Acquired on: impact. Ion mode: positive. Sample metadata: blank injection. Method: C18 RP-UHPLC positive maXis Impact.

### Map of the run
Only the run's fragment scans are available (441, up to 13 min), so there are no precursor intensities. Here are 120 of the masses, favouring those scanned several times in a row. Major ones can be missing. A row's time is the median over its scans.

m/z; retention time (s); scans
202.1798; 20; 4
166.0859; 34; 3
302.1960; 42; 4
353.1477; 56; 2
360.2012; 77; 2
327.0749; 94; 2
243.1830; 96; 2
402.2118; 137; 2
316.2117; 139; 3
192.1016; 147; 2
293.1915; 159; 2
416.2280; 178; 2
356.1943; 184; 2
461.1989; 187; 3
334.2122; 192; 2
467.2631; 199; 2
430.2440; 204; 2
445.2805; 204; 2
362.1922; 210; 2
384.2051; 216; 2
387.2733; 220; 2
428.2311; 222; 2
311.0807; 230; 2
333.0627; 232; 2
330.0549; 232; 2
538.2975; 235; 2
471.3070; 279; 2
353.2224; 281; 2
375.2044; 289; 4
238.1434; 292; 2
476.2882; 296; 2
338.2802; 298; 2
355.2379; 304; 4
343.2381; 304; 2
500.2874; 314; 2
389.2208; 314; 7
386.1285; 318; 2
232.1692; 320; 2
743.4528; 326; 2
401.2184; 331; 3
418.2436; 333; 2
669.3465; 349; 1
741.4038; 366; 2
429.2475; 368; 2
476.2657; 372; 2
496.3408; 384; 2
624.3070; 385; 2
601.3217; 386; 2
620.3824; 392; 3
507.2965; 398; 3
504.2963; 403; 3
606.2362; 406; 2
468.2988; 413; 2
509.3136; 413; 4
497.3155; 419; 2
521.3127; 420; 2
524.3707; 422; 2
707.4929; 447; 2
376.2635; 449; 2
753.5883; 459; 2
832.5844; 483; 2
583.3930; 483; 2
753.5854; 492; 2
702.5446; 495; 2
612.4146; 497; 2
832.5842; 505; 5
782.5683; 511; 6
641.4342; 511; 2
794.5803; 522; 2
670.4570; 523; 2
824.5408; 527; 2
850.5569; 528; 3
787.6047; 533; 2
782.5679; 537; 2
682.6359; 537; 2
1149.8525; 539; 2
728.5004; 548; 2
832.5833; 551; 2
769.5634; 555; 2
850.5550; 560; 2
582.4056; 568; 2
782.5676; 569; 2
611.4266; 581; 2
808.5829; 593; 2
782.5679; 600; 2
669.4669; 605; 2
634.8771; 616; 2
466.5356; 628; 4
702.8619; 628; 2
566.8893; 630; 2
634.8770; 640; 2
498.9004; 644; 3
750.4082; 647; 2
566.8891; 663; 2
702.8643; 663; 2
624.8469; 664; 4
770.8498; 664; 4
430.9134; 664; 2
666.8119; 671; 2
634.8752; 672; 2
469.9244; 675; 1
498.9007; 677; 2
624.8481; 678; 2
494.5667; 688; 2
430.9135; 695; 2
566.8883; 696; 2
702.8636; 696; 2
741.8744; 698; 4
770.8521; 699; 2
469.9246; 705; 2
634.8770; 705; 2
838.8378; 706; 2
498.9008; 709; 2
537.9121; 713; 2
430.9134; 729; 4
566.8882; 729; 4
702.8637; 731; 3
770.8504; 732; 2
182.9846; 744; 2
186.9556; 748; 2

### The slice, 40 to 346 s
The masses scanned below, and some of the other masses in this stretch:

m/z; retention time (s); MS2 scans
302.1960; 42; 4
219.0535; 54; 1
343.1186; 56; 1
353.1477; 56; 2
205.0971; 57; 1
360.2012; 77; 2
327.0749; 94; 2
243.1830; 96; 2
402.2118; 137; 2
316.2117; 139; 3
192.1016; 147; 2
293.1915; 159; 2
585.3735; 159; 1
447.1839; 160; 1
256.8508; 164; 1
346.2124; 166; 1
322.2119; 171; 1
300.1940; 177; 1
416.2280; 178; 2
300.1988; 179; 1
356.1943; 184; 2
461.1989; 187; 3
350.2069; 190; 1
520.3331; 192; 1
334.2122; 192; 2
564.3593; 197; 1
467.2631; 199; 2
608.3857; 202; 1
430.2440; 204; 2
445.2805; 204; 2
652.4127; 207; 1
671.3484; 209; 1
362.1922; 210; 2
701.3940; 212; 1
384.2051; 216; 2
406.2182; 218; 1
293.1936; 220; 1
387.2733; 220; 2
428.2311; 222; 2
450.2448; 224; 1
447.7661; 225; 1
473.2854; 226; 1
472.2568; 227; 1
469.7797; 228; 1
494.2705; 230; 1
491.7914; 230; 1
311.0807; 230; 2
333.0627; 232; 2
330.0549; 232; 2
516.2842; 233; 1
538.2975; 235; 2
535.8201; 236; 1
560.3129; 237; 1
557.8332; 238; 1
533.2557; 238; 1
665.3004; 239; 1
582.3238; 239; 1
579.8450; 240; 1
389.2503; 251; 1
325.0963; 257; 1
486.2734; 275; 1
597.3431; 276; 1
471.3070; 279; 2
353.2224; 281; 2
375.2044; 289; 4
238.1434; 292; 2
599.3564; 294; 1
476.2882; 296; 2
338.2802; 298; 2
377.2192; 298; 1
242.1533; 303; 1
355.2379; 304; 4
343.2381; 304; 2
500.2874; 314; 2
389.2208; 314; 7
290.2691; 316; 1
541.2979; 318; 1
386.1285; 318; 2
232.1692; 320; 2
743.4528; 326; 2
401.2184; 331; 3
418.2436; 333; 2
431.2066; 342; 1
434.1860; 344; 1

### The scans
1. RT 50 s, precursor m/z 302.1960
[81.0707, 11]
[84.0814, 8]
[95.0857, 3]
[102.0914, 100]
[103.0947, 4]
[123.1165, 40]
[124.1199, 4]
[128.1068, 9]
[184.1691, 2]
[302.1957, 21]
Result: [M+H]+ of C15H27NO5; best candidate, uncertain: CC1(C)CC(OC(=O)CCC(=O)O)CC(C)(C)N1CCO.
Ranked candidates for C15H27NO5 [M+H]+: 0.66 CC1(C)CC(OC(=O)CCC(=O)O)CC(C)(C)N1CCO; 0.05 CC1(C)CC(O)CC(C)(C)N1CCOC(=O)CCC(=O)O; 0.04 CCON1C(C)(C)CC(OC(=O)CCC(=O)O)CC1(C)C; 0.03 CC(O)N1C(C)(C)CC(OC(=O)CCC(=O)O)CC1(C)C; 0.22 none of these
Fragment ions: 302.1957: precursor; 128.1068: C7H14NO+; 123.1165: C9H15+; 102.0914: C5H12NO+; 84.0814: C5H10N+; 81.0707: C6H9+

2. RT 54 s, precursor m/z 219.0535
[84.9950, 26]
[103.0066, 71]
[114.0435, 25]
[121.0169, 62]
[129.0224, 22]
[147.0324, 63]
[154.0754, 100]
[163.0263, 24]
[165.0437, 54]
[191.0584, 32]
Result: Reads as calcium adduct ion (CaC8H14NO2Na+).

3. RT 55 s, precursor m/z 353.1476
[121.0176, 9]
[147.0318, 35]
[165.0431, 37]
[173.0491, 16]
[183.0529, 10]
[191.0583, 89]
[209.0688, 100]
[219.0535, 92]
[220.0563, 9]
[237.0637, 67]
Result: Reads as calcium adduct ion (CaC13H29O8+).

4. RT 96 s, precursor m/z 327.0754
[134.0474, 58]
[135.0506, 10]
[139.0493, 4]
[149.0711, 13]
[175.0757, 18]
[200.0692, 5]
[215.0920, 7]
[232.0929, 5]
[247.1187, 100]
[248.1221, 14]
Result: Best ion formula, uncertain: C12H15N4O5S+.
Fragment ions: 247.1187: C12H15N4O2+ (SO3 lost); 149.0711: C8H9N2O+; 134.0474: C7H6N2O+•

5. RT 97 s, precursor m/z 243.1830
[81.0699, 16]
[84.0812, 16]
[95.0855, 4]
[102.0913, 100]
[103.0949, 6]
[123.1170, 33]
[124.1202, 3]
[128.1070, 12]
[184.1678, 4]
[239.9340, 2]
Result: Small ions: 123.1170 C9H15+, 84.0812 C5H10N+, 81.0699 C6H9+. Possible markers: 84.0812 (lysine or pipecolate immonium). Candidate ion formulas, none certain: C11H23N4O2+ 0.14.

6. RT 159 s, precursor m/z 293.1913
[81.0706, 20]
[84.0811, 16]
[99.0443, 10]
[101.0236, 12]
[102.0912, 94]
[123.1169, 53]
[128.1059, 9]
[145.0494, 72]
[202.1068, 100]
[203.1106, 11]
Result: Small ions: 123.1169 C9H15+, 84.0811 C5H10N+, 81.0706 C6H9+. Possible markers: 84.0811 (lysine or pipecolate immonium).

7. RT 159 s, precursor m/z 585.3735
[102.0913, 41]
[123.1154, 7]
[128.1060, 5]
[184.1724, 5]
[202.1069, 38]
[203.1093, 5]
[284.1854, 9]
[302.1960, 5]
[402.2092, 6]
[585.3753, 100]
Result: Best ion formula, uncertain: C30H53N2O9+.
Ranked candidates for C30H52N2O9 [M+H]+: 0.10 CC1(C)CC(OC(=O)CCC(=O)OC2CC(C)(C)N(CCOC(=O)CCC(=O)O)C(C)(C)C2)CC(C)(C)N1CCO (in silico); 0.90 none of these
Fragment ions: 585.3753: precursor; 302.1960: C15H28NO5+; 284.1854: C15H26NO4+; 202.1069: C9H16NO4+; 128.1060: C7H14NO+; 102.0913: C5H12NO+

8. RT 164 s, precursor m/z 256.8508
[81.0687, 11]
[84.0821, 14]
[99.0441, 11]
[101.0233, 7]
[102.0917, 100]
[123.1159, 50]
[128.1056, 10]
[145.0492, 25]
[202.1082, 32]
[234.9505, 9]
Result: Not annotated.

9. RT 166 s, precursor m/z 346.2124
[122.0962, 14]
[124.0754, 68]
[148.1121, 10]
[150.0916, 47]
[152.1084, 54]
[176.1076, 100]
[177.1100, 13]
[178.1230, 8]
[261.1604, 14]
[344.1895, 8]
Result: Best ion formula, uncertain: C19H28N3O3+.
Fragment ions: 261.1604: C15H21N2O2+ (C4H7NO lost); 178.1230: C11H16NO+; 176.1076: C11H14NO+; 150.0916: C9H12NO+; 148.1121: C10H14N+; 124.0754: C7H10NO+; 122.0962: C8H12N+

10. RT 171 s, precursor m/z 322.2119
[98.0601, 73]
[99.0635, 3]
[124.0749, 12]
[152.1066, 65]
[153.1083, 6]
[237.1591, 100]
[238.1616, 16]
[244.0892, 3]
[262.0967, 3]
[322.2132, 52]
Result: Ion C17H28N3O3+, likely [M+H]+ of C17H27N3O3; structure open.
Fragment ions: 322.2132: precursor; 237.1591: C13H21N2O2+ (C4H7NO lost); 152.1066: C9H14NO+; 124.0749: C7H10NO+; 98.0601: C5H8NO+

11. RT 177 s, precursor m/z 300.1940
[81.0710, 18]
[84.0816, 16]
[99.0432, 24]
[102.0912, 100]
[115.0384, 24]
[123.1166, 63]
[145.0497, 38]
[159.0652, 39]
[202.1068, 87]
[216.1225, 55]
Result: Best ion formula, uncertain: C14H26N3O4+. The call may need more than this one scan.
Ranked candidates for C14H25N3O4 [M+H]+: 0.09 Ile-Pro-Ala, CCC(C)C(N)C(=O)N1CCCC1C(=O)NC(C)C(=O)O; 0.06 Leu-Pro-Ala, CC(C)CC(N)C(=O)N1CCCC1C(=O)NC(C)C(=O)O; 0.85 none of these
Fragment ions: 216.1225: C10H18NO4+ (C4H8N2 lost); 202.1068: C9H16NO4+ (C5H10N2 lost); 159.0652: C7H11O4+; 145.0497: C6H9O4+; 123.1166: C9H15+; 115.0384: C5H7O3+; 102.0912: C5H12NO+; 99.0432: C5H7O2+; 84.0816: C5H10N+; 81.0710: C6H9+

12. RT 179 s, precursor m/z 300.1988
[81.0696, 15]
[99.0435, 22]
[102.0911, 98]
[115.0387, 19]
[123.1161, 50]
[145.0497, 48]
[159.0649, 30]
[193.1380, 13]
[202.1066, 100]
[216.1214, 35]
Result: Reads as magnesium adduct ion (MgC12H31NO4Na+).

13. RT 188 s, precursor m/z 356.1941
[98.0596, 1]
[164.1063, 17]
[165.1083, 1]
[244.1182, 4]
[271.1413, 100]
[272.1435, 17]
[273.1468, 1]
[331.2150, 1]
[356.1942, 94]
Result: Ion C18H27N3NaO3+, likely [M+Na]+ of C18H27N3O3; structure open. Another ion of the same compound would help confirm this.
Fragment ions: 356.1942: precursor; 271.1413: C14H20N2NaO2+ (C4H7NO lost); 164.1063: C10H14NO+

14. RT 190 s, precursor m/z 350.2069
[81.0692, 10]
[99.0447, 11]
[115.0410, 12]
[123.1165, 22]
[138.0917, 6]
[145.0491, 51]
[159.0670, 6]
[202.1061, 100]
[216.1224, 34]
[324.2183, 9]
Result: Ion C18H28N3O4+, likely [M+H]+ of C18H27N3O4; structure open. A better scan would help confirm this.
Ranked candidates for C18H27N3O4 [M+H]+: 0.06 Leu-Ala-Phe, CC(C)CC(N)C(=O)NC(C)C(=O)NC(Cc1ccccc1)C(=O)O; 0.06 Phe-Ala-Ile, CCC(C)C(NC(=O)C(C)NC(=O)C(N)Cc1ccccc1)C(=O)O; 0.04 Phe-Ile-Ala, CCC(C)C(NC(=O)C(N)Cc1ccccc1)C(=O)NC(C)C(=O)O; 0.04 Ala-Phe-Leu, CC(C)CC(NC(=O)C(Cc1ccccc1)NC(=O)C(C)N)C(=O)O; 0.04 Phe-Leu-Ala, CC(C)CC(NC(=O)C(N)Cc1ccccc1)C(=O)NC(C)C(=O)O; 0.76 none of these
Fragment ions: 216.1224: C10H18NO4+; 202.1061: C9H16NO4+; 145.0491: C6H9O4+; 138.0917: C8H12NO+; 123.1165: C9H15+; 115.0410: C8H5N+•; 99.0447: C5H7O2+; 81.0692: C6H9+

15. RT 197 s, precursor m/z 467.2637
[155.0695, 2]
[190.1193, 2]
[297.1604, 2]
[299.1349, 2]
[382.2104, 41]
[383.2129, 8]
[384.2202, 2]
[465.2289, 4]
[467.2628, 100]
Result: Best ion formula, uncertain: C24H36N4NaO4+.
Ranked candidates for C24H36N4O4 [M+Na]+: 0.07 CCCNC(=O)N(C)CC1Oc2ncc(C3=CCCC3)cc2C(=O)N(C(C)CO)CC1C; 0.04 CC(C)NC(=O)N1CCC(CC(=O)O)C(CCN2CC3CC(C2)c2cccc(=O)n2C3)C1; 0.89 none of these
Fragment ions: 467.2628: precursor; 299.1349: C15H20N2NaO3+; 155.0695: C8H11O3+

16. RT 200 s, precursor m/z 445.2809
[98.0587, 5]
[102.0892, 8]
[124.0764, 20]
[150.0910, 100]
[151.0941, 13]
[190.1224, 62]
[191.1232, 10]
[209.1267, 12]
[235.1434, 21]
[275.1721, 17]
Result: Best ion formula, uncertain: C24H37N4O4+. Another ion of the same compound would help confirm this.
Fragment ions: 275.1721: C11H23N4O4+; 235.1434: C13H19N2O2+; 190.1224: C12H16NO+; 150.0910: C9H12NO+; 124.0764: C7H10NO+

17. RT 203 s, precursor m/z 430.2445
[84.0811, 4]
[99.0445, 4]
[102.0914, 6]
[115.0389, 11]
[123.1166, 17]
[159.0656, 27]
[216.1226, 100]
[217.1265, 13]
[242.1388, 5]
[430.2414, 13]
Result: Likely COC(=O)CCC(=O)OCCN1C(C)(C)CC(OC(=O)CCC(=O)OC)CC1(C)C (C21H35NO8, [M+H]+).
Ranked candidates for C21H35NO8 [M+H]+: 0.78 COC(=O)CCC(=O)OCCN1C(C)(C)CC(OC(=O)CCC(=O)OC)CC1(C)C; 0.22 none of these
Fragment ions: 430.2414: precursor; 242.1388: C12H20NO4+; 216.1226: C10H18NO4+; 159.0656: C7H11O4+ (*CCOC(=O)CCC(=O)OC); 123.1166: C9H15+; 115.0389: C5H7O3+ (*C(=O)CCC(=O)OC); 102.0914: C5H12NO+; 99.0445: C5H7O2+; 84.0811: C5H10N+ tetrahydropyridinium (piperidine type)

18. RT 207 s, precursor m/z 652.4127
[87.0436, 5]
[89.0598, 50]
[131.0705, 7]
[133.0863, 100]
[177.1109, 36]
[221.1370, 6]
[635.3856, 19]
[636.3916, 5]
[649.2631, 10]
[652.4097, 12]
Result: Likely HO-PEG14-OH, OCCOCCOCCOCCOCCOCCOCCOCCOCCOCCOCCOCCOCCOCCO (C28H58O15, [M+NH4]+).
Ranked candidates for C28H58O15 [M+NH4]+: 0.86 HO-PEG14-OH, OCCOCCOCCOCCOCCOCCOCCOCCOCCOCCOCCOCCOCCOCCO; 0.14 none of these
Fragment ions: 652.4097: precursor; 635.3856: C28H59O15+ (NH3 lost); 221.1370: C10H21O5+ (*CCOCCOCCOCCOCCO); 133.0863: C6H13O3+ (*CCOCCOCCO); 131.0705: C6H11O3+; 89.0598: C4H9O2+ (*CCOCCO); 87.0436: C4H7O2+

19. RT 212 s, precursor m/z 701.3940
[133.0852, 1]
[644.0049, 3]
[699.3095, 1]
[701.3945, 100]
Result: Best ion formula, uncertain: C30H62NaO16+. Another ion of the same compound would help confirm this.

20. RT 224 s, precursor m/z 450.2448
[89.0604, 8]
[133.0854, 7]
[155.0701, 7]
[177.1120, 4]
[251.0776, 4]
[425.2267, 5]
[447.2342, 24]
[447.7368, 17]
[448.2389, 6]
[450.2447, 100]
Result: Small ions: 89.0604 C4H9O2+. Possible markers: 89.0604 (polyethylene glycol unit).

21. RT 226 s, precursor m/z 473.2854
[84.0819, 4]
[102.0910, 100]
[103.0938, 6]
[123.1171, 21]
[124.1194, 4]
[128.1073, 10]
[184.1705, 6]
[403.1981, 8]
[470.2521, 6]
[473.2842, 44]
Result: Best ion formula, uncertain: C23H41N2O8+.
Fragment ions: 473.2842: precursor; 184.1705: C11H22NO+; 128.1073: C7H14NO+; 123.1171: C9H15+; 102.0910: C5H12NO+; 84.0819: C5H10N+

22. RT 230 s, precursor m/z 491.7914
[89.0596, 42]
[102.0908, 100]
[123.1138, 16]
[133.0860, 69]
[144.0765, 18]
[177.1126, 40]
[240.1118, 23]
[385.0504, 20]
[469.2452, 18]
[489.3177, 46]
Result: Small ions: 89.0596 C4H9O2+. Possible markers: 89.0596 (polyethylene glycol unit).

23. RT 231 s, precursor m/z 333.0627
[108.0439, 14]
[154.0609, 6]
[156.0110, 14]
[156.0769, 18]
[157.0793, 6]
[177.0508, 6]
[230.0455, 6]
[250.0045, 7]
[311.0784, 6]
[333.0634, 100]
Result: Likely Sulfadimethoxine, COc1cc(NS(=O)(=O)c2ccc(N)cc2)nc(OC)n1 or a close isomer (C12H14N4O4S, [M+Na]+). Class: Benzene and substituted derivatives.
Ranked candidates for C12H14N4O4S [M+Na]+: 0.35 Sulfadimethoxine, COc1cc(NS(=O)(=O)c2ccc(N)cc2)nc(OC)n1; 0.04 Sulfadoxine, COc1ncnc(NS(=O)(=O)c2ccc(N)cc2)c1OC; 0.61 none of these
Fragment ions: 333.0634: precursor; 177.0508: C6H8N3NaO2+•; 156.0769: C6H10N3O2+; 156.0110: C6H6NO2S+; 154.0609: C6H8N3O2+; 108.0439: C6H6NO+

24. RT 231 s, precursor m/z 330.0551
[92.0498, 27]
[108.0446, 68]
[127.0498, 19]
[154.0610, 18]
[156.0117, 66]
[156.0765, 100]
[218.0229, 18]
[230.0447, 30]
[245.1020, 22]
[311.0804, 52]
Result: Small ions: 127.0498 C5H7N2O2+, 92.0498 C6H6N+. Candidate ion formulas, none certain: C15H12N3O4S+ 0.32.

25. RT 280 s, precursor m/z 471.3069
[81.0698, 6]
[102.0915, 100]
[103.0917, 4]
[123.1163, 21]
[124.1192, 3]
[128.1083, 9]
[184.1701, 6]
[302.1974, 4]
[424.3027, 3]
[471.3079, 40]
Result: Ion C24H43N2O7+, likely [M+H]+ of C24H42N2O7; structure open.
Fragment ions: 471.3079: precursor; 302.1974: C15H28NO5+; 184.1701: C11H22NO+; 123.1163: C9H15+; 102.0915: C5H12NO+; 81.0698: C6H9+

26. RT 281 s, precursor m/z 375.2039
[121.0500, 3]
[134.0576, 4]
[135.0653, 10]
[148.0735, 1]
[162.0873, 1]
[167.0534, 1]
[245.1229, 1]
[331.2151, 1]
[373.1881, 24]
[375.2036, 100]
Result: Candidate ion formulas, none certain: C19H27N4O4+ 0.08.

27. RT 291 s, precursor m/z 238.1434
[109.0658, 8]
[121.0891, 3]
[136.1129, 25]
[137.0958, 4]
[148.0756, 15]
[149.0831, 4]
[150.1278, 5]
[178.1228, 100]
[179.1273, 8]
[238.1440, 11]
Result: Ion C13H20NO3+, likely [M+H]+ of C13H19NO3; structure open.
Fragment ions: 238.1440: precursor; 178.1228: C11H16NO+ (C2H4O2 lost); 150.1278: C10H16N+ (C3H4O3 lost); 148.0756: C9H10NO+ (C4H10O2 lost); 136.1129: C9H14N+; 109.0658: C7H9O+

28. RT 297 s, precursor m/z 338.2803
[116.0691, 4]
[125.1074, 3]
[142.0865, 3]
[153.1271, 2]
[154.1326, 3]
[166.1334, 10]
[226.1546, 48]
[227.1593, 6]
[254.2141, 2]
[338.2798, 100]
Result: Best ion formula, uncertain: C19H36N3O2+.
Fragment ions: 338.2798: precursor; 226.1546: C11H20N3O2+; 166.1334: C9H16N3+; 153.1271: C10H17O+; 142.0865: C7H12NO2+; 125.1074: C7H13N2+

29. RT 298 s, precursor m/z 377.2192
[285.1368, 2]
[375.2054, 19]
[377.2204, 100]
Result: Best ion formula, uncertain: C22H30N2NaO2+. A better scan would help confirm this.

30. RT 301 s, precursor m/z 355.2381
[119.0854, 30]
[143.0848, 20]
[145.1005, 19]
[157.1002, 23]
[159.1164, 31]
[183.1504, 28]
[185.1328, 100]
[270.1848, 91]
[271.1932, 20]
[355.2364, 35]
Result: Best ion formula, uncertain: C22H31N2O2+.
Fragment ions: 355.2364: precursor; 271.1932: C18H25NO+•; 270.1848: C18H24NO+ (C4H7NO lost); 185.1328: C14H17+; 183.1504: C10H19N2O+; 159.1164: C12H15+; 157.1002: C12H13+; 145.1005: C11H13+; 143.0848: C11H11+; 119.0854: C9H11+

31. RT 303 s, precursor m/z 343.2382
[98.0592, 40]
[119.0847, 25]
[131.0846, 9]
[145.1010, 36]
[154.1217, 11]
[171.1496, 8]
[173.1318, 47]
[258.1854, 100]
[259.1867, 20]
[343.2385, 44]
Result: Candidate ion formulas, none certain: C21H31N2O2+ 0.71. The first would be C21H30N2O2 as [M+H]+. If C21H31N2O2+: assigned ions: 258.1854 C17H24NO+, 173.1318 C13H17+, 171.1496 C9H19N2O+, 154.1217 C9H16NO+, 145.1010 C11H13+, 131.0846 C10H11+, 119.0847 C9H11+, 98.0592 C5H8NO+.

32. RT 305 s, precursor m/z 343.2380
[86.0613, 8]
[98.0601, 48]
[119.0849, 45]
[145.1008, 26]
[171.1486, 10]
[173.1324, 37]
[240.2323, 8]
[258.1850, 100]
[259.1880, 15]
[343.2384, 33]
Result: Candidate ion formulas, none certain: C21H31N2O2+ 0.51. The first would be C21H30N2O2 as [M+H]+. If C21H31N2O2+: fragment formulas: 258.1850 C17H24NO+, 173.1324 C13H17+, 171.1486 C9H19N2O+, 145.1008 C11H13+, 119.0849 C9H11+, 98.0601 C5H8NO+.

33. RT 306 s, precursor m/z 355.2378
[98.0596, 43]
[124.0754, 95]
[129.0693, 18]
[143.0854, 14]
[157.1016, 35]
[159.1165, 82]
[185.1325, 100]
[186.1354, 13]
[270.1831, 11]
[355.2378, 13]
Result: Best ion formula, uncertain: C22H31N2O2+.
Fragment ions: 355.2378: precursor; 185.1325: C14H17+; 159.1165: C12H15+; 157.1016: C12H13+; 143.0854: C11H11+; 129.0693: C10H9+; 124.0754: C7H10NO+; 98.0596: C5H8NO+

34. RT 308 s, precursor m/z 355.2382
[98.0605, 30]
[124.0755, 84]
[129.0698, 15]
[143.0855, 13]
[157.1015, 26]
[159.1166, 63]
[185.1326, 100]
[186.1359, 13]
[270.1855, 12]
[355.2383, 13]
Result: Best ion formula, uncertain: C22H31N2O2+.
Fragment ions: 355.2383: precursor; 270.1855: C18H24NO+ (C4H7NO lost); 185.1326: C14H17+; 159.1166: C12H15+; 157.1015: C12H13+; 143.0855: C11H11+; 129.0698: C10H9+; 124.0755: C7H10NO+; 98.0605: C5H8NO+

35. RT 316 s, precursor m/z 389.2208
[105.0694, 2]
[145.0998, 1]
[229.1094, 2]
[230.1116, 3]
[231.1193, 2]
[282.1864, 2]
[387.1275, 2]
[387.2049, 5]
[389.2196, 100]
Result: Best ion formula, uncertain: C23H30N2NaO2+.

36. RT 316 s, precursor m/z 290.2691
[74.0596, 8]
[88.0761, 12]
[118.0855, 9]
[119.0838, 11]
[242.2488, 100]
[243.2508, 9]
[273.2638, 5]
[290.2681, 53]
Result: Ion C16H36NO3+, likely [M+H]+ of C16H35NO3; structure open.
Ranked candidates for C16H35NO3 [M+H]+: 0.46 N,N-bis(2-hydroxyethyl)dodecan-1-amine oxide, CCCCCCCCCCCC[N+]([O-])(CCO)CCO; 0.54 none of these
Fragment ions: 290.2681: precursor; 242.2488: C15H32NO+ (CH4O2 lost); 118.0855: C5H12NO2+; 88.0761: C4H10NO+; 74.0596: C3H8NO+

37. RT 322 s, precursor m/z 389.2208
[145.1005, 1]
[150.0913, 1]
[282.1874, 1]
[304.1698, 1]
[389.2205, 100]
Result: Best ion formula, uncertain: C21H25N8+. A better scan would help confirm this.
Fragment ions: 389.2205: precursor; 304.1698: C19H20N4+•; 145.1005: C11H13+

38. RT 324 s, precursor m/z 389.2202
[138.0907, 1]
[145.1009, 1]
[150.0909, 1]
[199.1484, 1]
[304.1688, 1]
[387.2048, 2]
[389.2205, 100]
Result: Best ion formula, uncertain: C21H25N8+. A better scan would help confirm this.
Fragment ions: 389.2205: precursor; 304.1688: C19H20N4+•; 199.1484: C15H19+; 150.0909: C7H10N4+•; 145.1009: C11H13+; 138.0907: C6H10N4+•

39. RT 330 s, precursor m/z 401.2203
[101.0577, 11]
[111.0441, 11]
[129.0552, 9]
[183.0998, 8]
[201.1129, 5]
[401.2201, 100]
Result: The ion is C20H33O8+.
Fragment ions: 401.2201: precursor; 201.1129: C10H17O4+; 129.0552: C6H9O3+; 111.0441: C6H7O2+

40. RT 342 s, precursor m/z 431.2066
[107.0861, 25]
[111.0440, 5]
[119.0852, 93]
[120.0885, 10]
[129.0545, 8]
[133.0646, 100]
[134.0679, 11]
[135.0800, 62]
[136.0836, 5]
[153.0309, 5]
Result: Best ion formula, uncertain: C24H31O7+.
Fragment ions: 135.0800: C9H11O+; 133.0646: C9H9O+; 129.0545: C6H9O3+; 119.0852: C9H11+; 111.0440: C6H7O2+; 107.0861: C8H11+

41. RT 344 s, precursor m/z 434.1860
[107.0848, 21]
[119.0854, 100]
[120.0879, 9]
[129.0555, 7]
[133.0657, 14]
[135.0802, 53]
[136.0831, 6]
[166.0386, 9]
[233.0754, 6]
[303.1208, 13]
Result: Small ions: 129.0555 C6H9O3+, 119.0854 C9H11+.

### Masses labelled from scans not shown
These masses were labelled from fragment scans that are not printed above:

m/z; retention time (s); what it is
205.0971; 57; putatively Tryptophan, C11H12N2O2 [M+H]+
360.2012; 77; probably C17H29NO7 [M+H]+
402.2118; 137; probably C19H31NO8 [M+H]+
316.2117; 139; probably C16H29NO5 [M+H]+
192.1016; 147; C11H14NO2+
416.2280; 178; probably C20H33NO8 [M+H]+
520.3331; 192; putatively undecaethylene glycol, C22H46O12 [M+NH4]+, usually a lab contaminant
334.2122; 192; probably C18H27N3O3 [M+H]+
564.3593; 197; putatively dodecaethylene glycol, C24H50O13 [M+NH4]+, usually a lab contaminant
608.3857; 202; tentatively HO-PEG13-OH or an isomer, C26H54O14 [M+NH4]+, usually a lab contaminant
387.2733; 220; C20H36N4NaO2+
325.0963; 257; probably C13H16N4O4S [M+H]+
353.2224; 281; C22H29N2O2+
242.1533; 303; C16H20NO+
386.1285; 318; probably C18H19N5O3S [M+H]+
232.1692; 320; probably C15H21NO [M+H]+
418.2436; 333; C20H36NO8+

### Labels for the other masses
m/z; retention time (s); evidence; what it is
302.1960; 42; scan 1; tentatively CC1(C)CC(OC(=O)CCC(=O)O)CC(C)(C)N1CCO, C15H27NO5 [M+H]+, usually a lab contaminant
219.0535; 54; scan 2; probably a calcium adduct ion
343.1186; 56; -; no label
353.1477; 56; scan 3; probably a calcium adduct ion
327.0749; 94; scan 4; tentatively C12H15N4O5S+
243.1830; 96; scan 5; no label
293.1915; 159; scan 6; no label
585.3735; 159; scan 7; tentatively C30H53N2O9+
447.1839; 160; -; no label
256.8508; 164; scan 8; no label
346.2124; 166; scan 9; tentatively C19H28N3O3+
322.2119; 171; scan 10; probably C17H27N3O3 [M+H]+
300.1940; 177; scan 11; tentatively C14H26N3O4+
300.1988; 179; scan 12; probably a magnesium adduct ion
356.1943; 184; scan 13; probably C18H27N3O3 [M+Na]+
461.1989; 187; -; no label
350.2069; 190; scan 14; probably C18H27N3O4 [M+H]+
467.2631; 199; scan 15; tentatively C24H36N4NaO4+
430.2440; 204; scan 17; likely COC(=O)CCC(=O)OCCN1C(C)(C)CC(OC(=O)CCC(=O)OC)CC1(C)C, C21H35NO8 [M+H]+, usually a lab contaminant
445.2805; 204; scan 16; tentatively C24H37N4O4+
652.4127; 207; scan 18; likely HO-PEG14-OH, C28H58O15 [M+NH4]+, usually a lab contaminant
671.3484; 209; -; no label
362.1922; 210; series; probably a PEG-type polymer or detergent, in a series 44.026 Da apart in neutral mass
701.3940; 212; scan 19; tentatively C30H62NaO16+
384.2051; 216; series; probably a PEG-type polymer or detergent, in a series 44.026 Da apart in neutral mass
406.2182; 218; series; probably a PEG-type polymer or detergent, in a series 44.026 Da apart in neutral mass
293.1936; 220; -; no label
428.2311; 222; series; probably a PEG-type polymer or detergent, in a series 44.026 Da apart in neutral mass
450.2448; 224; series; probably a PEG-type polymer or detergent, in a series 44.026 Da apart in neutral mass
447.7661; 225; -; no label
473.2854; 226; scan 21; tentatively C23H41N2O8+
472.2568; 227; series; probably a PEG-type polymer or detergent, in a series 44.026 Da apart in neutral mass
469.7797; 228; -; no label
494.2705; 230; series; probably a PEG-type polymer or detergent, in a series 44.026 Da apart in neutral mass
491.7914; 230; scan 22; no label
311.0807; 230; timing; probably [M+H]+ of the molecule that gives 333.0627 (likely Sulfadimethoxine or an isomer), often an added standard
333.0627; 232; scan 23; likely Sulfadimethoxine or an isomer, C12H14N4O4S [M+Na]+, often an added standard
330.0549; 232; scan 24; no label
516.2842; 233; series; probably a PEG-type polymer or detergent, in a series 44.026 Da apart in neutral mass
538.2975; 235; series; probably a PEG-type polymer or detergent, in a series 44.026 Da apart in neutral mass
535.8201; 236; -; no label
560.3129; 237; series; probably a PEG-type polymer or detergent, in a series 44.026 Da apart in neutral mass
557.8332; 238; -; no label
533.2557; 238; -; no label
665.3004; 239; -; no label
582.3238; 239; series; probably a PEG-type polymer or detergent, in a series 44.026 Da apart in neutral mass
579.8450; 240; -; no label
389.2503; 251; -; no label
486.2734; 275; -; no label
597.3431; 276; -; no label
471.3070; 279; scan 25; probably C24H42N2O7 [M+H]+
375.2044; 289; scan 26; no label
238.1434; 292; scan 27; probably C13H19NO3 [M+H]+
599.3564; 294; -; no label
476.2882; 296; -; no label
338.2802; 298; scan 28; tentatively C19H36N3O2+
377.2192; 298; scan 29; tentatively C22H30N2NaO2+
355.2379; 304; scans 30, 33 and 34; tentatively C22H31N2O2+
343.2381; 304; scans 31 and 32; no label
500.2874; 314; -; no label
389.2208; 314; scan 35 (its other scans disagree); tentatively C23H30N2NaO2+
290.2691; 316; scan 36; probably C16H35NO3 [M+H]+
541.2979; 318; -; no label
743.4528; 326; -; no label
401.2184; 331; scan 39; C20H33O8+
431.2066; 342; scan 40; tentatively C24H31O7+
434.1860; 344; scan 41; no label

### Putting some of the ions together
- At 232 s, 2 masses probably come from one molecule, likely Sulfadimethoxine or an isomer (C12H14N4O4S), often an added standard: 333.0627 [M+Na]+ and 311.0807 [M+H]+.